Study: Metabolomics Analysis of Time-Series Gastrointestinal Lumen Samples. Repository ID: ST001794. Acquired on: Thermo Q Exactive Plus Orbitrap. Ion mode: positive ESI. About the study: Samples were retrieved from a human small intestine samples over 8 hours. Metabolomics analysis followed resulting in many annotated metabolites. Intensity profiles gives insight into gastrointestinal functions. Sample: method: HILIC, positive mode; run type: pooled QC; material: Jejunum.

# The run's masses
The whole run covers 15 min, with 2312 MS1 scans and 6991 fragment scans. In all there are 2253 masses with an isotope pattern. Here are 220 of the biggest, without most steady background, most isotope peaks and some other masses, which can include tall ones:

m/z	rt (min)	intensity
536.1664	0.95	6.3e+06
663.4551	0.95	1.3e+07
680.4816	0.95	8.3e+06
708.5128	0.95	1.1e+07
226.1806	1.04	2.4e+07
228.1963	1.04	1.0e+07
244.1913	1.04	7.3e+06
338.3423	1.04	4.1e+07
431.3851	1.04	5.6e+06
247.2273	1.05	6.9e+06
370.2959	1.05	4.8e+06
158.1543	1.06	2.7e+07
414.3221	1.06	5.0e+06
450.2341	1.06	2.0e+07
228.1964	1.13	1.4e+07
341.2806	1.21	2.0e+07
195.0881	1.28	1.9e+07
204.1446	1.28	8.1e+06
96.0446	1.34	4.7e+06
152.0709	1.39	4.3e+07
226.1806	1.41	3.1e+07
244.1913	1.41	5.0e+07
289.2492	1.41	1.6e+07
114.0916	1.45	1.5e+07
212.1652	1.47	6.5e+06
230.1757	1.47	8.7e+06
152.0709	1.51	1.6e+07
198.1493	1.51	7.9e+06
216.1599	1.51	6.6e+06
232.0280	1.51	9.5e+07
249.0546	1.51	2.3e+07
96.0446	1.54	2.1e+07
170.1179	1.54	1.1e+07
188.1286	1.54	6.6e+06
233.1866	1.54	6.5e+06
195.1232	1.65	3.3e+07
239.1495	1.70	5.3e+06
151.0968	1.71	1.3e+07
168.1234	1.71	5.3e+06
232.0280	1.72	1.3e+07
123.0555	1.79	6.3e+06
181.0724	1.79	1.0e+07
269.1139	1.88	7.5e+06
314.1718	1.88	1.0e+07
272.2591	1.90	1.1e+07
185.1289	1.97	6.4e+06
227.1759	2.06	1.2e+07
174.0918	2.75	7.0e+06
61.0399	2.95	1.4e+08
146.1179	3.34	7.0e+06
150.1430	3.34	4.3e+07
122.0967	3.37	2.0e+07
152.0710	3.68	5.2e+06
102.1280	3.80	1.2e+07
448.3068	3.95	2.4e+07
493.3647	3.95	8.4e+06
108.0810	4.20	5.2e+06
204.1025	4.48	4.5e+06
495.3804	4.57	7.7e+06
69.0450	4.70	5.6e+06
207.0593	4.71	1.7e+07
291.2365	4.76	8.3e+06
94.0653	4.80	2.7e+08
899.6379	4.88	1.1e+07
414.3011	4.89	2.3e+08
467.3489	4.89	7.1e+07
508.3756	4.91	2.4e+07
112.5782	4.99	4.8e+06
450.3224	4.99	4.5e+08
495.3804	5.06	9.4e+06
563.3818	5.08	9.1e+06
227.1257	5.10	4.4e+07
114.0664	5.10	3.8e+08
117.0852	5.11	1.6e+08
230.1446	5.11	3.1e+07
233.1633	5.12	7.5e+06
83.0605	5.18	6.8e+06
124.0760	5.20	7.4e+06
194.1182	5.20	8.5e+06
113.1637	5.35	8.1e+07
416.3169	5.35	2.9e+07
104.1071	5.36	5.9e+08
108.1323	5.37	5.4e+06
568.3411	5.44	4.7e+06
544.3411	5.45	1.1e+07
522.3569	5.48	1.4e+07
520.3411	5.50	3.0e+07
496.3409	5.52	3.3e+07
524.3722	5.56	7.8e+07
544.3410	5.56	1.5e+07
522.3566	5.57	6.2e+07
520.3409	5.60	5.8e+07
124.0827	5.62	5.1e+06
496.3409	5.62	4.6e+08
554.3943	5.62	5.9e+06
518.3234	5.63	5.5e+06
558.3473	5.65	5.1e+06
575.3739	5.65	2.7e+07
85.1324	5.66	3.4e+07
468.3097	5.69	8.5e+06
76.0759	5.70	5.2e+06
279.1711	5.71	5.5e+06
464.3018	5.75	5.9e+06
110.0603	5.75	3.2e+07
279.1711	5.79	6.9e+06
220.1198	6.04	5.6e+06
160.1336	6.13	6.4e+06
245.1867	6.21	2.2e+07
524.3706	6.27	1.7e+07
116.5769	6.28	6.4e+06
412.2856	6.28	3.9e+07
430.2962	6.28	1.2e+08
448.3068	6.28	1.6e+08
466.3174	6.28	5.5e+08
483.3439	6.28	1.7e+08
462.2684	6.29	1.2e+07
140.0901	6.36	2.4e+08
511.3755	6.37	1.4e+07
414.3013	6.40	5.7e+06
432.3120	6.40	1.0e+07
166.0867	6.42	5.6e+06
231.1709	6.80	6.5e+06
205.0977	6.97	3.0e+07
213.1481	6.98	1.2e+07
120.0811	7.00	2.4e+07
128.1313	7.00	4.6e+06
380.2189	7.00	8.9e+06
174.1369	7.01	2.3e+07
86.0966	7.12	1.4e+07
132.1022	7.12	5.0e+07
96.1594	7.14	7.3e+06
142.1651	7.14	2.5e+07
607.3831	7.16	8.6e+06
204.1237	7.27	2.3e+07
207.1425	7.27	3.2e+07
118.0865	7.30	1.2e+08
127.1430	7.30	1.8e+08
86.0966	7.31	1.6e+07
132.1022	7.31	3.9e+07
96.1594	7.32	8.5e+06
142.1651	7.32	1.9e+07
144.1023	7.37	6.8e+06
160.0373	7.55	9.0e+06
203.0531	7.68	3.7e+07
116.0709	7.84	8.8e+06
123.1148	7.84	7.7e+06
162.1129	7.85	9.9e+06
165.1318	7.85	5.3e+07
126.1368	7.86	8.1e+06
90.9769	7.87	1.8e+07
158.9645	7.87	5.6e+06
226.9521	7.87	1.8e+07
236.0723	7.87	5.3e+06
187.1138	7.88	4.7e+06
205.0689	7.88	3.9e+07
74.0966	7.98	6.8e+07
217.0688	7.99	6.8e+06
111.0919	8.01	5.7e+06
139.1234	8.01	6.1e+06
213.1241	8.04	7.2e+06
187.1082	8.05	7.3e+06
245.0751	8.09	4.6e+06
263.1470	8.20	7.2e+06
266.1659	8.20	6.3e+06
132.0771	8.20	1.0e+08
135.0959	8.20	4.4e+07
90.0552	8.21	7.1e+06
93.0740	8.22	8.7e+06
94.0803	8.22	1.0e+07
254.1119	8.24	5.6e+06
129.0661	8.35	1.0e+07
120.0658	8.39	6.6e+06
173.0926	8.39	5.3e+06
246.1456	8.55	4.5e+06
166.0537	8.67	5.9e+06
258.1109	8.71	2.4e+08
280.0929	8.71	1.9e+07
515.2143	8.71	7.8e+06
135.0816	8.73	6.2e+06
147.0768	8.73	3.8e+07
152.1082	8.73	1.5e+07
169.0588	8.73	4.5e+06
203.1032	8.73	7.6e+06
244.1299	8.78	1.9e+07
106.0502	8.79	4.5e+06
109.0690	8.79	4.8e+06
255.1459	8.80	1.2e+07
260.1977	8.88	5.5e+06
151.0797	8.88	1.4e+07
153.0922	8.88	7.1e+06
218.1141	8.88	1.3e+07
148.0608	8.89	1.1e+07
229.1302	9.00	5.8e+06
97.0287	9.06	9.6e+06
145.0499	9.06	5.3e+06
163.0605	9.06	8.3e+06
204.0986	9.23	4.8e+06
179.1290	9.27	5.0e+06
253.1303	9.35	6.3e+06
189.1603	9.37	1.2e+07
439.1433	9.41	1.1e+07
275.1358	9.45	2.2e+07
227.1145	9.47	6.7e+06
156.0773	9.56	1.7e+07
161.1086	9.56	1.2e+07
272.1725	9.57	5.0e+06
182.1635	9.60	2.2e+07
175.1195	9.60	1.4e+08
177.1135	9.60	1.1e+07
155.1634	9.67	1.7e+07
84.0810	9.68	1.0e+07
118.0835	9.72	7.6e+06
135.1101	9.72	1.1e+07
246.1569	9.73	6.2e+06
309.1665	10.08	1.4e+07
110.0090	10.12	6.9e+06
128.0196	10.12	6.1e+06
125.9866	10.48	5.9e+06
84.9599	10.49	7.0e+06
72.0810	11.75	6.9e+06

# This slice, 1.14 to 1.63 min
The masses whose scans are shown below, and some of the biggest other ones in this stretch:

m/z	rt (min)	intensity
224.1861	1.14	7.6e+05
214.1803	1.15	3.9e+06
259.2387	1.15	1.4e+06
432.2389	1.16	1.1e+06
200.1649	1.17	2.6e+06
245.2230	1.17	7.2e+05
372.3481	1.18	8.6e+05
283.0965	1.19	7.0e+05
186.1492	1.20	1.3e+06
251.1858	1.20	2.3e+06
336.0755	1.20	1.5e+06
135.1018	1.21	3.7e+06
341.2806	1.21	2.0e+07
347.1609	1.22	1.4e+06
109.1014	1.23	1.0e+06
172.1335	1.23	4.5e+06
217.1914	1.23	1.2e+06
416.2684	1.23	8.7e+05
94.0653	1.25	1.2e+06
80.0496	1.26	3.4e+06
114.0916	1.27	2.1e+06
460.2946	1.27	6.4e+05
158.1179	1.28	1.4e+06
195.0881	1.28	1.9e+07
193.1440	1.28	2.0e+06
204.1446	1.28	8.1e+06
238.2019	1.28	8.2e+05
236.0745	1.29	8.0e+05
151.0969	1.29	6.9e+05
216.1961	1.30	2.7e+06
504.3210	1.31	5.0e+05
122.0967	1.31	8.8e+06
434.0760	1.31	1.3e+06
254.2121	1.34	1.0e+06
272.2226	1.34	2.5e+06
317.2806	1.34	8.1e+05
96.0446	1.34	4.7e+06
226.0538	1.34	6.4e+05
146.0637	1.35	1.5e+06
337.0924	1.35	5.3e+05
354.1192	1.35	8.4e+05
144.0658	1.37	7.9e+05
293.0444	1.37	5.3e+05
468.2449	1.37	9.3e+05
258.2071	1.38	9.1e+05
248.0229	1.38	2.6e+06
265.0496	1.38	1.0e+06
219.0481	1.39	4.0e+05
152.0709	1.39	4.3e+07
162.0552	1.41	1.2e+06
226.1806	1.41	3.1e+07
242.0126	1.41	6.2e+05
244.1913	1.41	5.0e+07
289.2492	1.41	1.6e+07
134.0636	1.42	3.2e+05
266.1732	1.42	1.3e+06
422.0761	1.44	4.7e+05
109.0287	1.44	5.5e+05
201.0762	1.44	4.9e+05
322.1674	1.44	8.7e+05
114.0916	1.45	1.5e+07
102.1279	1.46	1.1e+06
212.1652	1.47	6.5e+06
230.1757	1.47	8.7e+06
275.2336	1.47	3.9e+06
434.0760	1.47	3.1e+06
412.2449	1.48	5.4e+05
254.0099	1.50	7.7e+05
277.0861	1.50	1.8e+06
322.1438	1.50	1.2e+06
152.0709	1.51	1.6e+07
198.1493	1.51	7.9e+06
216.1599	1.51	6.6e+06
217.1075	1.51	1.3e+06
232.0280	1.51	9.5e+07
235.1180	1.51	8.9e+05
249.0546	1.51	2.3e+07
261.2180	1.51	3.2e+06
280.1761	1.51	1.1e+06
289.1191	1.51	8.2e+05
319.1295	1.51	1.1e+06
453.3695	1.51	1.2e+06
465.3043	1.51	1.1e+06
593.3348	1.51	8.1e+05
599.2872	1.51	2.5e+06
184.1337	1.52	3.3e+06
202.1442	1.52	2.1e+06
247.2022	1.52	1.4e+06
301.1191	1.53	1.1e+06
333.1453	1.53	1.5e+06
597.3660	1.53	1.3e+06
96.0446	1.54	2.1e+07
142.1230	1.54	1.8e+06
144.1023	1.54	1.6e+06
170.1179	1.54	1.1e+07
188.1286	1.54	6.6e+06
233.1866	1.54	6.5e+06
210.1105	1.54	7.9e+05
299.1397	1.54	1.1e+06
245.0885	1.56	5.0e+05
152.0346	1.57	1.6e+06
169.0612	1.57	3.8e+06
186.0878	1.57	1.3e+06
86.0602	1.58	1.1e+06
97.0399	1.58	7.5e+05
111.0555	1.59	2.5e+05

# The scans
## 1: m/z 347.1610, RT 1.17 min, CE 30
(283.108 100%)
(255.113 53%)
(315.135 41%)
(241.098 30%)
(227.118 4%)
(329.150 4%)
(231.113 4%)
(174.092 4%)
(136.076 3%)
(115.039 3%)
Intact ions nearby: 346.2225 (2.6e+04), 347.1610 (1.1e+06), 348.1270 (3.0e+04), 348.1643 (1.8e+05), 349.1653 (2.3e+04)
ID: C18H23N2O5+; most likely C18H22N2O5 as [M+H]+. No structure assigned. (p = 0.89).
Peaks:
  227.118 C14H15N2O+
  241.098 C14H13N2O2+
  255.113 C15H15N2O2+ loss of C3H8O3
  283.108 C16H15N2O3+
  315.135 C17H19N2O4+ loss of CH4O
  329.150 C18H21N2O4+ loss of H2O

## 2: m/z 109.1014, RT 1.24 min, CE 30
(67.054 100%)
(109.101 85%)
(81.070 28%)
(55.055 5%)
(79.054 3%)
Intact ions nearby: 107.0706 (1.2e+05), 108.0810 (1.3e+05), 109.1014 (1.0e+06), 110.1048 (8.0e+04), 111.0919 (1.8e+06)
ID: Ion formula C8H13+; adduct and structure open. (p = 1.00).
Peaks:
  55.055 C4H7+ loss of C4H6
  67.054 C5H7+ loss of C3H6
  81.070 C6H9+ loss of C2H4
  109.101 precursor

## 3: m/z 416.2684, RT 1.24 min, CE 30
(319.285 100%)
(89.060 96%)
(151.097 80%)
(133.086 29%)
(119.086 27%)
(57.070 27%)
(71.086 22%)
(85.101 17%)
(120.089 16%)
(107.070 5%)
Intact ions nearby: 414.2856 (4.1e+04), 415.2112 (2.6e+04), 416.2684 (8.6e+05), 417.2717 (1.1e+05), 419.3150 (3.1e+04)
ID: Tentatively 2-[2-(2-dodecoxyethoxy)ethoxy]ethyl hydrogen sulfate, CCCCCCCCCCCCOCCOCCOCCOS(=O)(=O)O or a related isomer (C18H38O7S, [M+NH4]+). (p = 0.68). Likely class: Organic sulfuric acids and derivatives.
Peaks:
  57.070 C4H9+
  71.086 C5H11+
  85.101 C6H13+
  89.060 C4H9O2+
  107.070 C4H11O3+
  119.086 C9H11+
  133.086 C6H13O3+
  151.097 C6H15O4+
  319.285 C18H39O4+ loss of H3NO3S

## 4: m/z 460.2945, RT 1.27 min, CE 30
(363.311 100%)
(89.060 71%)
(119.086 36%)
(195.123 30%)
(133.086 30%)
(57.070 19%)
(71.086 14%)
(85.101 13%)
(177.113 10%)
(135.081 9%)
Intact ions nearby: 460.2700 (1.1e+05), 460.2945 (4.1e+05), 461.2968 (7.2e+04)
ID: [M+NH4]+ of C20H42O8S; probably CCCCCCCCCCCCOCCOCCOCCOCCOS(=O)(=O)O or a near isomer. (p = 0.73). Likely class: Organic sulfuric acids and derivatives.
Peaks:
  57.070 C4H9+
  71.086 C5H11+
  85.101 C6H13+
  89.060 C4H9O2+
  119.086 C9H11+
  133.086 C6H13O3+
  135.081 C9H11O+
  177.113 C8H17O4+
  195.123 C8H19O5+
  363.311 C20H43O5+ loss of H3NO3S

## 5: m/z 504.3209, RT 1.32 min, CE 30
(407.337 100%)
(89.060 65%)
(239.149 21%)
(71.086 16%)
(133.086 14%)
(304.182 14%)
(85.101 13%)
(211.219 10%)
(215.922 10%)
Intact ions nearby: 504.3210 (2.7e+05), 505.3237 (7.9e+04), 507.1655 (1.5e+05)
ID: [M+NH4]+ of C22H46O9S; probably C12-alkyl-5-ethoxy-sulfate, CCCCCCCCCCCCOCCOCCOCCOCCOCCOS(=O)(=O)O or a near isomer. (p = 0.71). Likely class: Organic sulfuric acids and derivatives.
Peaks:
  71.086 C5H11+
  85.101 C6H13+
  89.060 C4H9O2+
  133.086 C6H13O3+
  239.149 C10H23O6+
  407.337 C22H47O6+ loss of H3NO3S

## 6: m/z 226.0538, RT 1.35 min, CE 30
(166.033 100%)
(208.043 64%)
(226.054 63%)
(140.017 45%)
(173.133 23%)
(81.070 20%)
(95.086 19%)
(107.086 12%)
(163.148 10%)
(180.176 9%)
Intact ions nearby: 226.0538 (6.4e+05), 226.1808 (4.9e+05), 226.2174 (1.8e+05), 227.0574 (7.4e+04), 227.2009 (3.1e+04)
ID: Best ion formula, uncertain: C10H12NO3S+. (p = 0.70) The spectrum may be mixed.
Peaks:
  81.070 C6H9+
  95.086 C7H11+
  107.086 C8H11+
  140.017 C6H6NOS+ loss of C4H6O2
  166.033 C8H8NOS+ loss of C2H4O2
  208.043 C10H10NO2S+ loss of H2O
  226.054 precursor

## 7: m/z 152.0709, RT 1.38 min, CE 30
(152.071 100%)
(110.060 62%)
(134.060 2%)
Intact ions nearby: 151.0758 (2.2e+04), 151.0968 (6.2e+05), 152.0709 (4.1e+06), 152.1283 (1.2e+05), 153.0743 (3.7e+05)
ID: C8H10NO2+; most likely C8H9NO2 as [M+H]+. No structure assigned. (p = 0.77).
Peaks:
  110.060 C6H8NO+ loss of C2H2O
  152.071 precursor
Candidates for C8H9NO2 [M+H]+, with the chance of each:
  Acetaminophen, CC(=O)Nc1ccc(O)cc1, p=0.41
  3-Acetamidophenol, CC(=O)Nc1cccc(O)c1, p=0.04
  2-Acetamidophenol, CC(=O)Nc1ccccc1O, p=0.04
  not listed, p=0.51

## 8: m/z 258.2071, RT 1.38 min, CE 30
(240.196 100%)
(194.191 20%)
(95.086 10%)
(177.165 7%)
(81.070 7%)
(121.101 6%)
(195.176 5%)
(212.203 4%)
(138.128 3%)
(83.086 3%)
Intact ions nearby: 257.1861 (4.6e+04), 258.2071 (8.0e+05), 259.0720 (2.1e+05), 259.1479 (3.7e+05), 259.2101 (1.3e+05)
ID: C14H28NO3+; most likely C14H27NO3 as [M+H]+. No structure assigned. (p = 0.99). Likely class: Fatty Acyls.
Peaks:
  81.070 C6H9+
  95.086 C7H11+
  121.101 C9H13+
  177.165 C13H21+
  194.191 C13H24N+ loss of CH2O2 + H2O
  240.196 C14H26NO2+ loss of H2O
Candidates for C14H27NO3 [M+H]+, with the chance of each:
  14-amino-14-oxotetradecanoic acid, NC(=O)CCCCCCCCCCCCC(=O)O (in silico), p=0.12
  14-amino-7-oxotetradecanoic acid, NCCCCCCCC(=O)CCCCCC(=O)O, p=0.06
  not listed, p=0.82

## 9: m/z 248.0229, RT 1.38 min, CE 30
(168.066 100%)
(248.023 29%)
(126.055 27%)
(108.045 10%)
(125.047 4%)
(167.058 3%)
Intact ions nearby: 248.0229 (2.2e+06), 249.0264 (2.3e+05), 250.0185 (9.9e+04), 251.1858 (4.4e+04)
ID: Ion formula C8H10NO6S+; adduct and structure open. (p = 1.00). Likely class: Organic sulfuric acids and derivatives.
Peaks:
  108.045 C6H6NO+
  126.055 C6H8NO2+
  168.066 C8H10NO3+ loss of SO3
  248.023 precursor

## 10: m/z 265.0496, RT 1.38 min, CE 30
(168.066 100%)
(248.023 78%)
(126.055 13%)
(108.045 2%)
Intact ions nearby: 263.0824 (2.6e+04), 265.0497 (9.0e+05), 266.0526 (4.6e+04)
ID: C8H13N2O6S+; most likely C8H9NO6S as [M+NH4]+. No structure assigned. (p = 1.00). Likely class: Organic sulfuric acids and derivatives.
Peaks:
  126.055 C6H8NO2+
  168.066 C8H10NO3+ loss of H3NO3S
  248.023 C8H10NO6S+ loss of NH3
Candidates for C8H9NO6S [M+NH4]+, with the chance of each:
  (5-acetamido-2-hydroxyphenyl) hydrogen sulfate, CC(=O)Nc1ccc(O)c(OS(=O)(=O)O)c1, p=0.17
  CC(=O)Nc1ccc(OS(=O)(=O)O)c(O)c1 (in silico), p=0.11
  4-(acetylamino)-3-hydroxyphenyl hydrogen sulfate, CC(=O)Nc1ccc(OS(=O)(=O)O)cc1O, p=0.05
  not listed, p=0.67

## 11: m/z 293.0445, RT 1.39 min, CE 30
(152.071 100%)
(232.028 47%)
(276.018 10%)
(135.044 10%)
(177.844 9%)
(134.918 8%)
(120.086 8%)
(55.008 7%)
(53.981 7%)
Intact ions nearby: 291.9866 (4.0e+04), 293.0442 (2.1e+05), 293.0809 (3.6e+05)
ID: Ranked ion formulas (unconfirmed): C9H13N2O7S+, score 0.86; C12H10ClN4O3+, score 0.09. Assuming C9H13N2O7S+: fragment formulas: 276.018 C9H10NO7S+, 232.028 C8H10NO5S+, 152.071 C8H10NO2+, 135.044 C8H7O2+. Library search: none. The spectrum may be mixed.

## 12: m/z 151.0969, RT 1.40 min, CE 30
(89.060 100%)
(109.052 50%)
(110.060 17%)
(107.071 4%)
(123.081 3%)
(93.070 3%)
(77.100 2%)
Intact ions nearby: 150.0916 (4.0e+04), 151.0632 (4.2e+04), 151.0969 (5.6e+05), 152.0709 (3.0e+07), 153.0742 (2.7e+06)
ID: C6H15O4+; most likely C6H14O4 as [M+H]+. No structure assigned. (p = 0.95).
Peaks:
  89.060 C4H9O2+ loss of C2H6O2
Candidates for C6H14O4 [M+H]+, with the chance of each:
  Triethylene glycol, OCCOCCOCCO, p=0.44
  not listed, p=0.56

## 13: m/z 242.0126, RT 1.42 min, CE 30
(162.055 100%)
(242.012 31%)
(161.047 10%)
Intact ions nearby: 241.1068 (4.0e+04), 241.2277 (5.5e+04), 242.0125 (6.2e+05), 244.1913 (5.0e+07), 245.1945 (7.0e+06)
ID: C9H8NO5S+; most likely C9H7NO5S as [M+H]+. No structure assigned. (p = 0.99).
Peaks:
  162.055 C9H8NO2+ loss of SO3
  242.012 precursor
Candidates for C9H7NO5S [M+H]+, with the chance of each:
  (8-hydroxyquinolin-5-yl) hydrogen sulfate, O=S(=O)(O)Oc1ccc(O)c2ncccc12, p=0.12
  not listed, p=0.88

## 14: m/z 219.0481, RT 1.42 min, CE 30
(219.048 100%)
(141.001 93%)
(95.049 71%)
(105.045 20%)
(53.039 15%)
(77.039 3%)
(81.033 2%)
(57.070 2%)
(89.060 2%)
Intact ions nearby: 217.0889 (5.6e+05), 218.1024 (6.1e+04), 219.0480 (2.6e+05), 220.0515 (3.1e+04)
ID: Ion formula C12H11O2S+; adduct and structure open. (p = 1.00). Likely class: Benzene and substituted derivatives.
Peaks:
  53.039 C4H5+
  95.049 C6H7O+
  141.001 C6H5O2S+ loss of C6H6
  219.048 precursor

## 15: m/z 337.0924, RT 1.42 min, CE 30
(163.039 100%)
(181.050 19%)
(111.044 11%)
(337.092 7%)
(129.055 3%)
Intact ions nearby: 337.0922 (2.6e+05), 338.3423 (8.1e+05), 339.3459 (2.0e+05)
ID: Ion formula C16H17O8+; adduct and structure open. (p = 1.00).
Peaks:
  111.044 C6H7O2+
  163.039 C9H7O3+
  181.050 C9H9O4+
  337.092 precursor

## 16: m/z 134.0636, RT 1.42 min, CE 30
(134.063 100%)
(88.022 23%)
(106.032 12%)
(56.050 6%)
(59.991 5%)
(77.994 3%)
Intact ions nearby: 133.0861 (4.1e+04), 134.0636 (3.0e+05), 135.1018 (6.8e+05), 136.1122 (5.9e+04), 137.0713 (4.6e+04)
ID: C5H12NOS+; most likely C5H11NOS as [M+H]+. No structure assigned. (p = 0.70).
Peaks:
  56.050 C3H6N+ loss of C2H6OS
  59.991 CH2NS+ loss of C4H10O
  88.022 C3H6NS+ loss of C2H6O
  106.032 C3H8NOS+ loss of C2H4
  134.063 precursor

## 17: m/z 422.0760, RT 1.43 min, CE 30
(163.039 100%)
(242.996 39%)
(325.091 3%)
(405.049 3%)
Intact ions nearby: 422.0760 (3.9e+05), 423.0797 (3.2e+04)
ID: C15H20NO11S+; most likely C15H16O11S as [M+NH4]+. No structure assigned. (p = 0.96).
Peaks:
  163.039 C9H7O3+
  242.996 C9H7O6S+

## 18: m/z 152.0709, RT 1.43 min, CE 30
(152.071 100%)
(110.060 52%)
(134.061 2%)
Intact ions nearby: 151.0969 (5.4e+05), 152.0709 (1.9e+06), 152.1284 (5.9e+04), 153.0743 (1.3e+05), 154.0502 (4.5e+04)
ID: Ion formula C8H10NO2+; adduct and structure open. May be an in-source fragment. (p = 1.00).
Peaks:
  110.060 C6H8NO+ loss of C2H2O
  152.071 precursor

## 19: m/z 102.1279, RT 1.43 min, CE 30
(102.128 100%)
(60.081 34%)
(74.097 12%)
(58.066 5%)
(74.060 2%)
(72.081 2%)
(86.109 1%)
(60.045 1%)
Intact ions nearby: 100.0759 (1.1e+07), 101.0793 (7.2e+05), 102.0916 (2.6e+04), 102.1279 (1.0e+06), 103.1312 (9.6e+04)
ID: Ion formula C6H16N+; adduct and structure open. (p = 1.00). Likely class: Organonitrogen compounds.
Peaks:
  58.066 C3H8N+ loss of C3H8
  60.081 C3H10N+ loss of C3H6
  72.081 C4H10N+ loss of C2H6
  74.097 C4H12N+ loss of C2H4
  102.128 precursor

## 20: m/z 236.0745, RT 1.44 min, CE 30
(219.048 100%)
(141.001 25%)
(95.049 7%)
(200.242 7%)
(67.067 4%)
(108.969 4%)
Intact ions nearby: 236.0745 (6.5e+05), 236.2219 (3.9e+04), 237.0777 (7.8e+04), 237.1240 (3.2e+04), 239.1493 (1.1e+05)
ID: Diphenylsulfone, O=S(=O)(c1ccccc1)c1ccccc1; C12H10O2S, [M+NH4]+. No standard was run. (p = 0.95). Likely class: Benzene and substituted derivatives.
Peaks:
  95.049 C6H7O+
  141.001 C6H5O2S+ (piece *S(=O)(=O)c1ccccc1)
  219.048 C12H11O2S+ loss of NH3
Candidates for C12H10O2S [M+NH4]+, with the chance of each:
  Diphenylsulfone, O=S(=O)(c1ccccc1)c1ccccc1, p=0.95
  not listed, p=0.05

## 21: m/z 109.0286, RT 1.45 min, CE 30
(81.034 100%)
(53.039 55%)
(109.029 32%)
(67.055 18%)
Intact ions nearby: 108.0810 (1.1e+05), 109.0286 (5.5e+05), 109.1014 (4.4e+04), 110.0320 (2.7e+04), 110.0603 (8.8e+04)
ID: Ion formula C6H5O2+; adduct and structure open. (p = 1.00).
Peaks:
  53.039 C4H5+ loss of C2O2
  81.034 C5H5O+ loss of CO
  109.029 precursor
Candidates, with the chance of each:
  5-Hydroxymethyl-2-furancarboxaldehyde, O=Cc1ccc(CO)o1 as [M+H-H2O]+, p=0.06
  Pyrogallol, Oc1cccc(O)c1O as [M+H-H2O]+, p=0.05
  1,4-benzoquinone, O=C1C=CC(=O)C=C1 as [M+H]+, p=0.05
  Hydroxyquinol, Oc1ccc(O)c(O)c1 as [M+H-H2O]+, p=0.03
  not listed, p=0.81

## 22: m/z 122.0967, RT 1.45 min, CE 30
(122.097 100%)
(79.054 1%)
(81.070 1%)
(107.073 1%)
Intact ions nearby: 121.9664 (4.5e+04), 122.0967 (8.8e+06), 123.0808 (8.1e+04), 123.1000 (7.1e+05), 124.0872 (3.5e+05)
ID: Ion formula C8H12N+; adduct and structure open. (p = 1.00).
Peaks:
  79.054 C6H7+ loss of C2H5N
  81.070 C6H9+ loss of C2H3N
  107.073 C7H9N+•
  122.097 precursor

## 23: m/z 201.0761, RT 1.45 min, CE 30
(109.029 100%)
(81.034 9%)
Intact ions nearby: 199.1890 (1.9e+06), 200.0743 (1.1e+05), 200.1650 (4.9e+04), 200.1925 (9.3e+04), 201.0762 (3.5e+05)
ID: Ion formula C9H13O5+; adduct and structure open. (p = 0.98).
Peaks:
  81.034 C5H5O+
  109.029 C6H5O2+ loss of C3H8O3
Candidates for C9H12O5 [M+H]+, with the chance of each:
  [(2S,6R)-2-methoxy-5-oxo-2H-pyran-6-yl]methyl acetate, COC1C=CC(=O)C(COC(C)=O)O1, p=0.35
  dimethyl (1R,2R)-4-oxocyclopentane-1,2-dicarboxylate, COC(=O)C1CC(=O)CC1C(=O)OC, p=0.17
  dimethyl 3,6-dihydro-2H-pyran-2,5-dicarboxylate, COC(=O)C1=CCC(C(=O)OC)OC1, p=0.09
  not listed, p=0.39

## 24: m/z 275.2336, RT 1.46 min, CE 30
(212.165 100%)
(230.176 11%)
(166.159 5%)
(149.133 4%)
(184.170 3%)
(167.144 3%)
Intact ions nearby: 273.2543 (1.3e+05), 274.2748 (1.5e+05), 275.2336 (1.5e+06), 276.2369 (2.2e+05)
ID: C14H31N2O3+; most likely C14H27NO3 as [M+NH4]+. No structure assigned. (p = 0.76).
Peaks:
  149.133 C11H17+
  166.159 C11H20N+
  212.165 C12H22NO2+
  230.176 C12H24NO3+ loss of C2H7N
Candidates for C14H27NO3 [M+NH4]+, with the chance of each:
  12-(dimethylamino)-12-oxododecanoic acid, CN(C)C(=O)CCCCCCCCCCC(=O)O, p=0.25
  12-(ethylamino)-12-oxododecanoic acid, CCNC(=O)CCCCCCCCCCC(=O)O, p=0.21
  N-Lauroylglycine, CCCCCCCCCCCC(=O)NCC(=O)O, p=0.03
  not listed, p=0.51

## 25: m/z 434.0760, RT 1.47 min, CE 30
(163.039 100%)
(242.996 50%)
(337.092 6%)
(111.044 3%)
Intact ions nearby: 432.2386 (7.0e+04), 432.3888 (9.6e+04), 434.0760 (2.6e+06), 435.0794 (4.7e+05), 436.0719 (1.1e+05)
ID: Ion formula C16H20NO11S+; adduct and structure open. (p = 0.95). Likely class: Cinnamic acids and derivatives.
Peaks:
  163.039 C9H7O3+
  242.996 C9H7O6S+
  337.092 C16H17O8+ loss of H3NO3S

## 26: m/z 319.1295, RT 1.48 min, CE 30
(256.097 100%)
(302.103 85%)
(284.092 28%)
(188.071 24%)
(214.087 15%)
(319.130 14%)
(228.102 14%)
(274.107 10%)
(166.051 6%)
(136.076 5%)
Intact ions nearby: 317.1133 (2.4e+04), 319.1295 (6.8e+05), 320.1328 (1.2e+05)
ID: Ion formula C16H19N2O5+; adduct and structure open. (p = 0.98).
Peaks:
  136.076 C8H10NO+
  166.051 C8H8NO3+
  188.071 C11H10NO2+
  214.087 C13H12NO2+
  228.102 C14H14NO2+ loss of C2H5NO3
  256.097 C15H14NO3+ loss of CH5NO2
  274.107 C15H16NO4+ loss of CH3NO
  284.092 C16H14NO4+ loss of H2O + NH3
  302.103 C16H16NO5+ loss of NH3
  319.130 precursor

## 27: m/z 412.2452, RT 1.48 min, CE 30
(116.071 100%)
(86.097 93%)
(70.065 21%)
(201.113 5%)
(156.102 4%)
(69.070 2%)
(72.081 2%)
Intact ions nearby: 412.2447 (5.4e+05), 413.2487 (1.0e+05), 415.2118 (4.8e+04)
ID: C20H34N3O6+; most likely C20H33N3O6 as [M+H]+. No structure assigned. (p = 0.98). Likely class: Carboxylic acids and derivatives.
Peaks:
  70.065 C4H8N+
  86.097 C5H12N+
  116.071 C5H10NO2+
  201.113 C10H17O4+

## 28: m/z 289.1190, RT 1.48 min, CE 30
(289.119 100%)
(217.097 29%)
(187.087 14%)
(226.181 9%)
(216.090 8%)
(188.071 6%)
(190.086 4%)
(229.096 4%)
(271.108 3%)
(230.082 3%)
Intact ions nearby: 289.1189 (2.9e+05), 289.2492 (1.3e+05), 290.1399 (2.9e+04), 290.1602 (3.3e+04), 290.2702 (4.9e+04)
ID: Ion formula C15H17N2O4+; adduct and structure open. (p = 1.00).
Peaks:
  187.087 C11H11N2O+
  188.071 C11H10NO2+
  190.086 C11H12NO2+ loss of C4H5NO2
  216.090 C12H12N2O2+•
  217.097 C12H13N2O2+ loss of C3H4O2
  230.082 C13H12NO3+ loss of C2H5NO
  271.108 C15H15N2O3+ loss of H2O
  289.119 precursor

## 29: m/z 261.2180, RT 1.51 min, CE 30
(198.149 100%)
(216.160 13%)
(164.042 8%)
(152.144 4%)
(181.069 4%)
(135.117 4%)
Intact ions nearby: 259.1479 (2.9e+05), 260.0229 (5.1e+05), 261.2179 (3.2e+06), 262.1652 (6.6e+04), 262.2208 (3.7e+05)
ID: Ion formula C13H29N2O3+; adduct and structure open. (p = 0.98).
Peaks:
  135.117 C10H15+
  152.144 C10H18N+
  198.149 C11H20NO2+
  216.160 C11H22NO3+ loss of C2H7N

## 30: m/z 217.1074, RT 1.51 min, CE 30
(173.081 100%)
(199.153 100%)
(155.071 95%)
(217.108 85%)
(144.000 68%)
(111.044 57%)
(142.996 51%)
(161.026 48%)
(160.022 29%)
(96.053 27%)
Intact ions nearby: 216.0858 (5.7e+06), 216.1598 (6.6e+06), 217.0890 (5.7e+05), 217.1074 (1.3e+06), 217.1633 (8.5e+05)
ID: Best ion formula, uncertain: C10H17O5+. The spectrum may be mixed.

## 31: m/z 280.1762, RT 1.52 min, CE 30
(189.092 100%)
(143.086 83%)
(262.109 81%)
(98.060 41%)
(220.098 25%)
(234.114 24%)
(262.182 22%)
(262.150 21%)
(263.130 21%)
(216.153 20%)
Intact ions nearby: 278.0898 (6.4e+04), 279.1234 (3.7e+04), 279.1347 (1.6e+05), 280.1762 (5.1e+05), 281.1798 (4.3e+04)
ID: Best ion formula, uncertain: C12H26NO6+. Another ion of the same compound would help confirm this. Some main peaks are unassigned, so the spectrum may be mixed.

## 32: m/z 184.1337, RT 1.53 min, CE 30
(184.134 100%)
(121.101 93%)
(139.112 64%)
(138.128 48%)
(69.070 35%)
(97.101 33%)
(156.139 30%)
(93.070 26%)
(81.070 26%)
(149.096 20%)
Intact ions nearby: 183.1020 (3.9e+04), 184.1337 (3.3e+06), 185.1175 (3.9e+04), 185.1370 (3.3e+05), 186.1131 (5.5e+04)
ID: Ion formula C10H18NO2+; adduct and structure open. (p = 1.00).
Peaks:
  69.070 C5H9+
  81.070 C6H9+
  93.070 C7H9+ loss of C3H9NO2
  97.101 C7H13+ loss of C3H5NO2
  121.101 C9H13+ loss of CH5NO2
  138.128 C9H16N+ loss of CH2O2
  139.112 C9H15O+ loss of CH3NO
  149.096 C10H13O+ loss of H2O + NH3
  156.139 C9H18NO+ loss of CO
  184.134 precursor

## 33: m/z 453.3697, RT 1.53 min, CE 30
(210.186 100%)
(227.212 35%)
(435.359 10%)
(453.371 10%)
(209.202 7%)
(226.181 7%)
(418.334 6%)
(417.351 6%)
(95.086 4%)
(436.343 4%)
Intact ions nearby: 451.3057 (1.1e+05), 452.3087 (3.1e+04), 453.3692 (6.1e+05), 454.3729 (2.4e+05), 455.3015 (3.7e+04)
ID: Best ion formula, uncertain: C26H49N2O4+. (p = 0.85).
Peaks:
  209.202 C13H25N2+
  210.186 C13H24NO+
  226.181 C13H24NO2+
  227.212 C13H27N2O+
  435.359 C26H47N2O3+ loss of H2O
  453.371 precursor

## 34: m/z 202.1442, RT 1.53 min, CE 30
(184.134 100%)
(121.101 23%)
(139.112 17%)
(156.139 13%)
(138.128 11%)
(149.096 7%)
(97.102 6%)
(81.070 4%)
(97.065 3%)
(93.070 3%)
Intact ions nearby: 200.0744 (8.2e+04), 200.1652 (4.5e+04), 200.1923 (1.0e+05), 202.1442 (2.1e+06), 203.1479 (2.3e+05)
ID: [M+H]+ of C10H19NO3; best candidate, uncertain: 10-amino-10-oxodecanoic acid, NC(=O)CCCCCCCCC(=O)O. (p = 0.62). Likely class: Fatty Acyls.
Peaks:
  97.102 C7H13+
  121.101 C9H13+
  138.128 C9H16N+ loss of CH2O2 + H2O
  139.112 C9H15O+ loss of CH5NO2
  149.096 C10H13O+ loss of 2 H2O + NH3
  156.139 C9H18NO+ loss of CH2O2
  184.134 C10H18NO2+ loss of H2O
Candidates for C10H19NO3 [M+H]+, with the chance of each:
  10-amino-10-oxodecanoic acid, NC(=O)CCCCCCCCC(=O)O, p=0.62
  8-amino-3,6-dimethyl-8-oxooctanoic acid, CC(CCC(C)CC(=O)O)CC(N)=O, p=0.08
  not listed, p=0.30

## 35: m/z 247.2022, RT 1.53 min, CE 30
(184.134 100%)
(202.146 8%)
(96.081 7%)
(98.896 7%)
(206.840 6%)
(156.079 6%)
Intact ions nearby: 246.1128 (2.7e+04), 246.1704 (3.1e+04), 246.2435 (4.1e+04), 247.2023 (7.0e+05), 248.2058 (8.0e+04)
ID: Tentatively GABA-C8:0, CCCCCCCC(=O)NCCCC(=O)O or a related isomer (C12H23NO3, [M+NH4]+). (p = 0.55).
Peaks:
  96.081 C6H10N+
  184.134 C10H18NO2+
Candidates for C12H23NO3 [M+NH4]+, with the chance of each:
  GABA-C8:0, CCCCCCCC(=O)NCCCC(=O)O, p=0.17
  not listed, p=0.83

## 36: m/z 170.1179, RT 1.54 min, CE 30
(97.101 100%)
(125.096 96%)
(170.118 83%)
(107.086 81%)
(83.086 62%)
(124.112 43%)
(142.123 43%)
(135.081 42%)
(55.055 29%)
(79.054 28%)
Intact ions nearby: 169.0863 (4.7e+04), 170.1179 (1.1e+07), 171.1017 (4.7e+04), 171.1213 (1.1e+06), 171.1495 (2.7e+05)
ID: Ion formula C9H16NO2+; adduct and structure open. (p = 1.00).
Peaks:
  55.055 C4H7+
  79.054 C6H7+ loss of C3H9NO2
  83.086 C6H11+ loss of C3H5NO2
  97.101 C7H13+ loss of C2H3NO2
  107.086 C8H11+ loss of CH5NO2
  124.112 C8H14N+ loss of CH2O2
  125.096 C8H13O+ loss of CH3NO
  135.081 C9H11O+ loss of H2O + NH3
  142.123 C8H16NO+ loss of CO
  170.118 precursor

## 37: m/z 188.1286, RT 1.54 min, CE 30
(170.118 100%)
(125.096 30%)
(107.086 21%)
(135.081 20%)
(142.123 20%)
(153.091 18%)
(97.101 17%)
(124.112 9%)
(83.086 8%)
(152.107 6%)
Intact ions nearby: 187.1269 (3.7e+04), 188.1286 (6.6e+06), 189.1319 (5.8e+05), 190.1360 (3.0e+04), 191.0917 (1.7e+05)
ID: C9H18NO3+; most likely C9H17NO3 as [M+H]+. No structure assigned. (p = 0.98). Likely class: Fatty Acyls.
Peaks:
  83.086 C6H11+
  97.101 C7H13+ loss of C2H5NO3
  107.086 C8H11+
  124.112 C8H14N+ loss of CH2O2 + H2O
  125.096 C8H13O+ loss of CH5NO2
  135.081 C9H11O+ loss of 2 H2O + NH3
  142.123 C8H16NO+ loss of CH2O2
  152.107 C9H14NO+ loss of 2 H2O
  153.091 C9H13O2+ loss of H2O + NH3
  170.118 C9H16NO2+ loss of H2O
Candidates for C9H17NO3 [M+H]+, with the chance of each:
  9-amino-9-oxononanoic acid, NC(=O)CCCCCCCC(=O)O, p=0.33
  8-amino-7-oxononanoic acid, CC(N)C(=O)CCCCCC(=O)O, p=0.07
  8-amino-2-methyl-8-oxooctanoic acid, CC(CCCCCC(N)=O)C(=O)O, p=0.05
  not listed, p=0.55

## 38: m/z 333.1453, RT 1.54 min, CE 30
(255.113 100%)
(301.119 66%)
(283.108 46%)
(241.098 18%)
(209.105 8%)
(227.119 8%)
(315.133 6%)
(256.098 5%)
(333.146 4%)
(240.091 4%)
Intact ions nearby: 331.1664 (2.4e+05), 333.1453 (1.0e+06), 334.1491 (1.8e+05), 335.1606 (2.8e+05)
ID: C17H21N2O5+; most likely C17H20N2O5 as [M+H]+. No structure assigned. (p = 0.96).
Peaks:
  227.119 C14H15N2O+
  241.098 C14H13N2O2+ loss of C3H8O3
  255.113 C15H15N2O2+ loss of C2H6O3
  256.098 C15H14NO3+ loss of C2H7NO2
  283.108 C16H15N2O3+
  301.119 C16H17N2O4+ loss of CH4O
  333.146 precursor

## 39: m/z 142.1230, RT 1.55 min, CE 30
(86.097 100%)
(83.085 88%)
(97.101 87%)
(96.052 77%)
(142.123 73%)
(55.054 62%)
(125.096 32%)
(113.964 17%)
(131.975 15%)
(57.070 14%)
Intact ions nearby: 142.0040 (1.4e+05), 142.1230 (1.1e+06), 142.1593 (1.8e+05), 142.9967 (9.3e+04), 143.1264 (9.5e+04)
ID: Comes out with scan 37, which has this ion among its fragments, so it may be a piece formed before the scan. From this scan alone: Ion formula C8H16NO+; adduct and structure open. (p = 0.99).
Peaks:
  55.054 C4H7+ loss of C4H9NO
  57.070 C4H9+ loss of C4H7NO
  83.085 C6H11+ loss of C2H5NO
  86.097 C5H12N+ loss of C3H4O
  97.101 C7H13+ loss of CH3NO
  125.096 C8H13O+ loss of NH3
  142.123 precursor

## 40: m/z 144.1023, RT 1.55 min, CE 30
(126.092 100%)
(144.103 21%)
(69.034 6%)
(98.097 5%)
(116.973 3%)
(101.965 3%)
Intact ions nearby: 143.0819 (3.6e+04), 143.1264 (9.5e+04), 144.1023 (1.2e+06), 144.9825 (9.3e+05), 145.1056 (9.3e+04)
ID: Ion formula C7H14NO2+; adduct and structure open. (p = 1.00).
Peaks:
  69.034 C4H5O+ loss of C3H9NO
  98.097 C6H12N+ loss of CH2O2
  126.092 C7H12NO+ loss of H2O
  144.103 precursor

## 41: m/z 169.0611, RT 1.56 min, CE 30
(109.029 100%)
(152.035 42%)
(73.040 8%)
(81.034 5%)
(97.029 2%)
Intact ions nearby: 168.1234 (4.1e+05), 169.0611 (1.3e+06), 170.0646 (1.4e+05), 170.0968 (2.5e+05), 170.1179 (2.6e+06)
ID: Ion formula C7H9N2O3+; adduct and structure open. (p = 1.00).
Peaks:
  73.040 C2H5N2O+ loss of C5H4O2
  81.034 C5H5O+ loss of C2H4N2O2
  109.029 C6H5O2+ loss of CH4N2O
  152.035 C7H6NO3+ loss of NH3

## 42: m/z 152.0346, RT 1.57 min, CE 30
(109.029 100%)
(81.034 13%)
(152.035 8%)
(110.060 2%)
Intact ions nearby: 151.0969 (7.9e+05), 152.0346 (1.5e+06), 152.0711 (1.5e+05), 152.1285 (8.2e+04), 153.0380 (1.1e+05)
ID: Comes out with scan 41, and the two masses fit one molecule, C7H8N2O3, as [M+H]+ there and [M+H-NH3]+ here. The ion is then C7H6NO3+.
Peaks:
  81.034 C5H5O+ loss of C2HNO2
  109.029 C6H5O2+ loss of HNCO
  152.035 precursor

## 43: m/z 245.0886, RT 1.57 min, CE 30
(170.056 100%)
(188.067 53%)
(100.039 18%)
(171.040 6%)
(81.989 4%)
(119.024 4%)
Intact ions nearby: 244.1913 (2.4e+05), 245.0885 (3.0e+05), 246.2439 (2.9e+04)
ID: C8H13N4O5+; most likely C8H12N4O5 as [M+H]+. No structure assigned. (p = 0.94). Likely class: Carboxylic acids and derivatives.
Peaks:
  100.039 C4H6NO2+
  170.056 C6H8N3O3+ loss of C2H5NO2
  171.040 C6H7N2O4+ loss of C2H6N2O
  188.067 C6H10N3O4+ loss of C2H3NO

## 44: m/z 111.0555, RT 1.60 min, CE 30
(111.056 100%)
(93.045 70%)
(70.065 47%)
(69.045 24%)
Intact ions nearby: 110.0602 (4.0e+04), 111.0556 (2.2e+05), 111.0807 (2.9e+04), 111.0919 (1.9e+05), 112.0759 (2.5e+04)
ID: C5H7N2O+; most likely C5H6N2O as [M+H]+. No structure assigned. (p = 0.99). Likely class: Organooxygen compounds.
Peaks:
  69.045 C3H5N2+ loss of C2H2O
  93.045 C5H5N2+ loss of H2O
  111.056 precursor
Candidates for C5H6N2O [M+H]+, with the chance of each:
  1-(1H-imidazol-5-yl)ethanone, CC(=O)c1cnc[nH]1, p=0.16
  not listed, p=0.84

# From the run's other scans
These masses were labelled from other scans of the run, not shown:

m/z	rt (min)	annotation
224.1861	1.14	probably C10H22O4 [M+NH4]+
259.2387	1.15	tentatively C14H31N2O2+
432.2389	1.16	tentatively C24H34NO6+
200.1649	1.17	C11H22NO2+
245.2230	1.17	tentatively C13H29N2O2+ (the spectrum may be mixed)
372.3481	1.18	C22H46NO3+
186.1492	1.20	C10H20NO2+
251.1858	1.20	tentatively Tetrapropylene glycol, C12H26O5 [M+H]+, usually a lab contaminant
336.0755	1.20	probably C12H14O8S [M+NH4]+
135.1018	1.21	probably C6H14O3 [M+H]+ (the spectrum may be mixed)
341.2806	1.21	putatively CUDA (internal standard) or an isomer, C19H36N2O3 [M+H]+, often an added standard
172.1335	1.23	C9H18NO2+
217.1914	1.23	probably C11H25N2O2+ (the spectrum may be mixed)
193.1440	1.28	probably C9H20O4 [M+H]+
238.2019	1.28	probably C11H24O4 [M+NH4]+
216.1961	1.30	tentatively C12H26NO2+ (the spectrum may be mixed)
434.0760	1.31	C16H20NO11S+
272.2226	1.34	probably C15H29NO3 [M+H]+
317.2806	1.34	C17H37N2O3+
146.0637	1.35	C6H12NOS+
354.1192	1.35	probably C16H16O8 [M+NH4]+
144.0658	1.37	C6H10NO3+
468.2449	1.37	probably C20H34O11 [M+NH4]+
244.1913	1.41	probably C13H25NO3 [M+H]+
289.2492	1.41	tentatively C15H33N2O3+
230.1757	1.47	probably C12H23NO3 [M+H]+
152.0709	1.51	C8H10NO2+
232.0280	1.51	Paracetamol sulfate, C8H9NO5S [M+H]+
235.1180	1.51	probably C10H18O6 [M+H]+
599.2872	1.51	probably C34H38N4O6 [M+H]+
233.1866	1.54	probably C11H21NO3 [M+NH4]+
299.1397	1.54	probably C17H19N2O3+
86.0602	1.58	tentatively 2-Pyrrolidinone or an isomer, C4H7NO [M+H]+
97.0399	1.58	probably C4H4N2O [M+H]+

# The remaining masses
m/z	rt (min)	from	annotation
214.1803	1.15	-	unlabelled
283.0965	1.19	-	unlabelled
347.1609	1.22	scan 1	probably C18H22N2O5 [M+H]+
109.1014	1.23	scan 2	C8H13+
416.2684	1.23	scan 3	tentatively 2-[2-(2-dodecoxyethoxy)ethoxy]ethyl hydrogen sulfate or an isomer, C18H38O7S [M+NH4]+, usually a lab contaminant
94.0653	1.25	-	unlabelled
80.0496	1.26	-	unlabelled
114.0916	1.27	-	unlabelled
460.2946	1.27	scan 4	likely CCCCCCCCCCCCOCCOCCOCCOCCOS(=O)(=O)O or an isomer, C20H42O8S [M+NH4]+, usually a lab contaminant
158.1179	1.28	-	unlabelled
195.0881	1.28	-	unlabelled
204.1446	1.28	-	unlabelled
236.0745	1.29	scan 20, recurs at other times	Diphenylsulfone, C12H10O2S [M+NH4]+, usually a lab contaminant (perhaps background, or a peak's tail)
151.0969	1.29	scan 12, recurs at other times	probably C6H14O4 [M+H]+ (perhaps background, or a peak's tail)
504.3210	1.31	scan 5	likely C12-alkyl-5-ethoxy-sulfate or an isomer, C22H46O9S [M+NH4]+, usually a lab contaminant
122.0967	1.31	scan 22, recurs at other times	C8H12N+ (perhaps background, or a peak's tail)
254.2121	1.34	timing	probably [M+H-H2O]+ of the molecule that gives 272.2226 (C15H29NO3)
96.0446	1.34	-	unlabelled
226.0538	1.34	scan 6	tentatively C10H12NO3S+ (the spectrum may be mixed)
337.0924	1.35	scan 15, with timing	probably [M+H]+ of the molecule that gives 354.1192 (C16H16O8)
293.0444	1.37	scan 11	unlabelled
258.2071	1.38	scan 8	probably C14H27NO3 [M+H]+
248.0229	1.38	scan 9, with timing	probably [M+H]+ of the molecule that gives 265.0496 (C8H9NO6S)
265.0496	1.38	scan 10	probably C8H9NO6S [M+NH4]+
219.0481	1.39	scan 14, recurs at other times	C12H11O2S+ (perhaps background, or a peak's tail)
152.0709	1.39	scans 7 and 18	probably C8H9NO2 [M+H]+
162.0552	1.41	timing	probably an in-source fragment of the molecule that gives 242.0126 (C9H7NO5S)
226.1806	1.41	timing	probably [M+H-H2O]+ of the molecule that gives 244.1913 (C13H25NO3)
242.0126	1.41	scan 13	probably C9H7NO5S [M+H]+
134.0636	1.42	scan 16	probably C5H11NOS [M+H]+
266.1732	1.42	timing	probably [M+Na]+ of the molecule that gives 244.1913 (C13H25NO3)
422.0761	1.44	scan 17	probably C15H16O11S [M+NH4]+
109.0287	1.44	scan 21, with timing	C6H5O2+, probably an in-source fragment of the molecule that gives 201.0762 (C9H13O5+)
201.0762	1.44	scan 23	C9H13O5+
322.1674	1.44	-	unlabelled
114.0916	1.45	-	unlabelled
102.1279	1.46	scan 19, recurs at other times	C6H16N+ (perhaps background, or a peak's tail)
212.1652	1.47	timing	probably an in-source fragment of the molecule that gives 275.2336 (C14H27NO3)
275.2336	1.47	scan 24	probably C14H27NO3 [M+NH4]+
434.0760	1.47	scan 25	C16H20NO11S+
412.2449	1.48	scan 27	probably C20H33N3O6 [M+H]+
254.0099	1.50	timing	probably [M+Na]+ of the molecule that gives 232.0280 (Paracetamol sulfate)
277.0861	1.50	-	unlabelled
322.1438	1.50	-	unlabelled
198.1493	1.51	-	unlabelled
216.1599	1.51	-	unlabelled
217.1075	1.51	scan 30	tentatively C10H17O5+ (the spectrum may be mixed)
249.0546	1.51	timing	probably [M+NH4]+ of the molecule that gives 232.0280 (Paracetamol sulfate)
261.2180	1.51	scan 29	C13H29N2O3+
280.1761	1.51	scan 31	tentatively C12H26NO6+ (the spectrum may be mixed)
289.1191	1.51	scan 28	C15H17N2O4+
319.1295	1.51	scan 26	C16H19N2O5+
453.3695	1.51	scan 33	tentatively C26H49N2O4+
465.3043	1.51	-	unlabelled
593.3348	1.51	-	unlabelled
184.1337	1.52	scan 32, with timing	probably [M+H-H2O]+ of the molecule that gives 202.1442 (tentatively 10-amino-10-oxodecanoic acid)
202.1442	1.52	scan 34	tentatively 10-amino-10-oxodecanoic acid, C10H19NO3 [M+H]+
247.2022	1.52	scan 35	tentatively GABA-C8:0 or an isomer, C12H23NO3 [M+NH4]+
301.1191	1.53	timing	probably an in-source fragment of the molecule that gives 333.1453 (C17H20N2O5)
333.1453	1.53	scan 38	probably C17H20N2O5 [M+H]+
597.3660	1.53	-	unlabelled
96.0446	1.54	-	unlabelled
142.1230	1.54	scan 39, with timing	C8H16NO+, probably an in-source fragment of the molecule that gives 188.1286 (C9H17NO3)
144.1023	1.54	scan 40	C7H14NO2+
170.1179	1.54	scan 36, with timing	probably [M+H-H2O]+ of the molecule that gives 188.1286 (C9H17NO3)
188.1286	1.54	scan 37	probably C9H17NO3 [M+H]+
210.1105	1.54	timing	probably [M+Na]+ of the molecule that gives 188.1286 (C9H17NO3)
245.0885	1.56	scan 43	probably C8H12N4O5 [M+H]+
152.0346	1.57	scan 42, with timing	probably [M+H-NH3]+ of the molecule that gives 169.0612 (C7H8N2O3)
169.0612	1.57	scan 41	C7H9N2O3+, which with 186.0878 and 152.0346 fits [M+H]+ of C7H8N2O3
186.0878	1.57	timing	probably [M+NH4]+ of the molecule that gives 169.0612 (C7H8N2O3)
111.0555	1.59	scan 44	probably C5H6N2O [M+H]+

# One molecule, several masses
- At 1.34 min, 2 masses probably come from one molecule, C15H29NO3: 272.2226 [M+H]+ and 254.2121 [M+H-H2O]+.
- At 1.35 min, 2 masses probably come from one molecule, C16H16O8: 354.1192 [M+NH4]+ and 337.0924 [M+H]+.
- At 1.38 min, 2 masses probably come from one molecule, C8H9NO6S: 265.0496 [M+NH4]+ and 248.0229 [M+H]+.
- At 1.41 min, 2 masses probably come from one molecule, C9H7NO5S: 242.0126 [M+H]+ and 162.0552 fragment.
- At 1.41 min, 3 masses probably come from one molecule, C13H25NO3: 244.1913 [M+H]+, 266.1732 [M+Na]+ and 226.1806 [M+H-H2O]+.
- At 1.47 min, 2 masses probably come from one molecule, C14H27NO3: 275.2336 [M+NH4]+ and 212.1652 fragment.
- At 1.51 min, 3 masses probably come from one molecule, Paracetamol sulfate (C8H9NO5S): 232.0280 [M+H]+, 254.0099 [M+Na]+ and 249.0546 [M+NH4]+.
- At 1.52 min, 2 masses probably come from one molecule, tentatively 10-amino-10-oxodecanoic acid (C10H19NO3): 202.1442 [M+H]+ and 184.1337 [M+H-H2O]+.
- At 1.53 min, 2 masses probably come from one molecule, C17H20N2O5: 333.1453 [M+H]+ and 301.1191 fragment.
- At 1.54 min, 4 masses probably come from one molecule, C9H17NO3: 188.1286 [M+H]+, 210.1105 [M+Na]+, 170.1179 [M+H-H2O]+ and 142.1230 fragment.
- At 1.57 min, 3 masses probably come from one molecule, C7H8N2O3: 169.0612 [M+H]+, 186.0878 [M+NH4]+ and 152.0346 [M+H-NH3]+.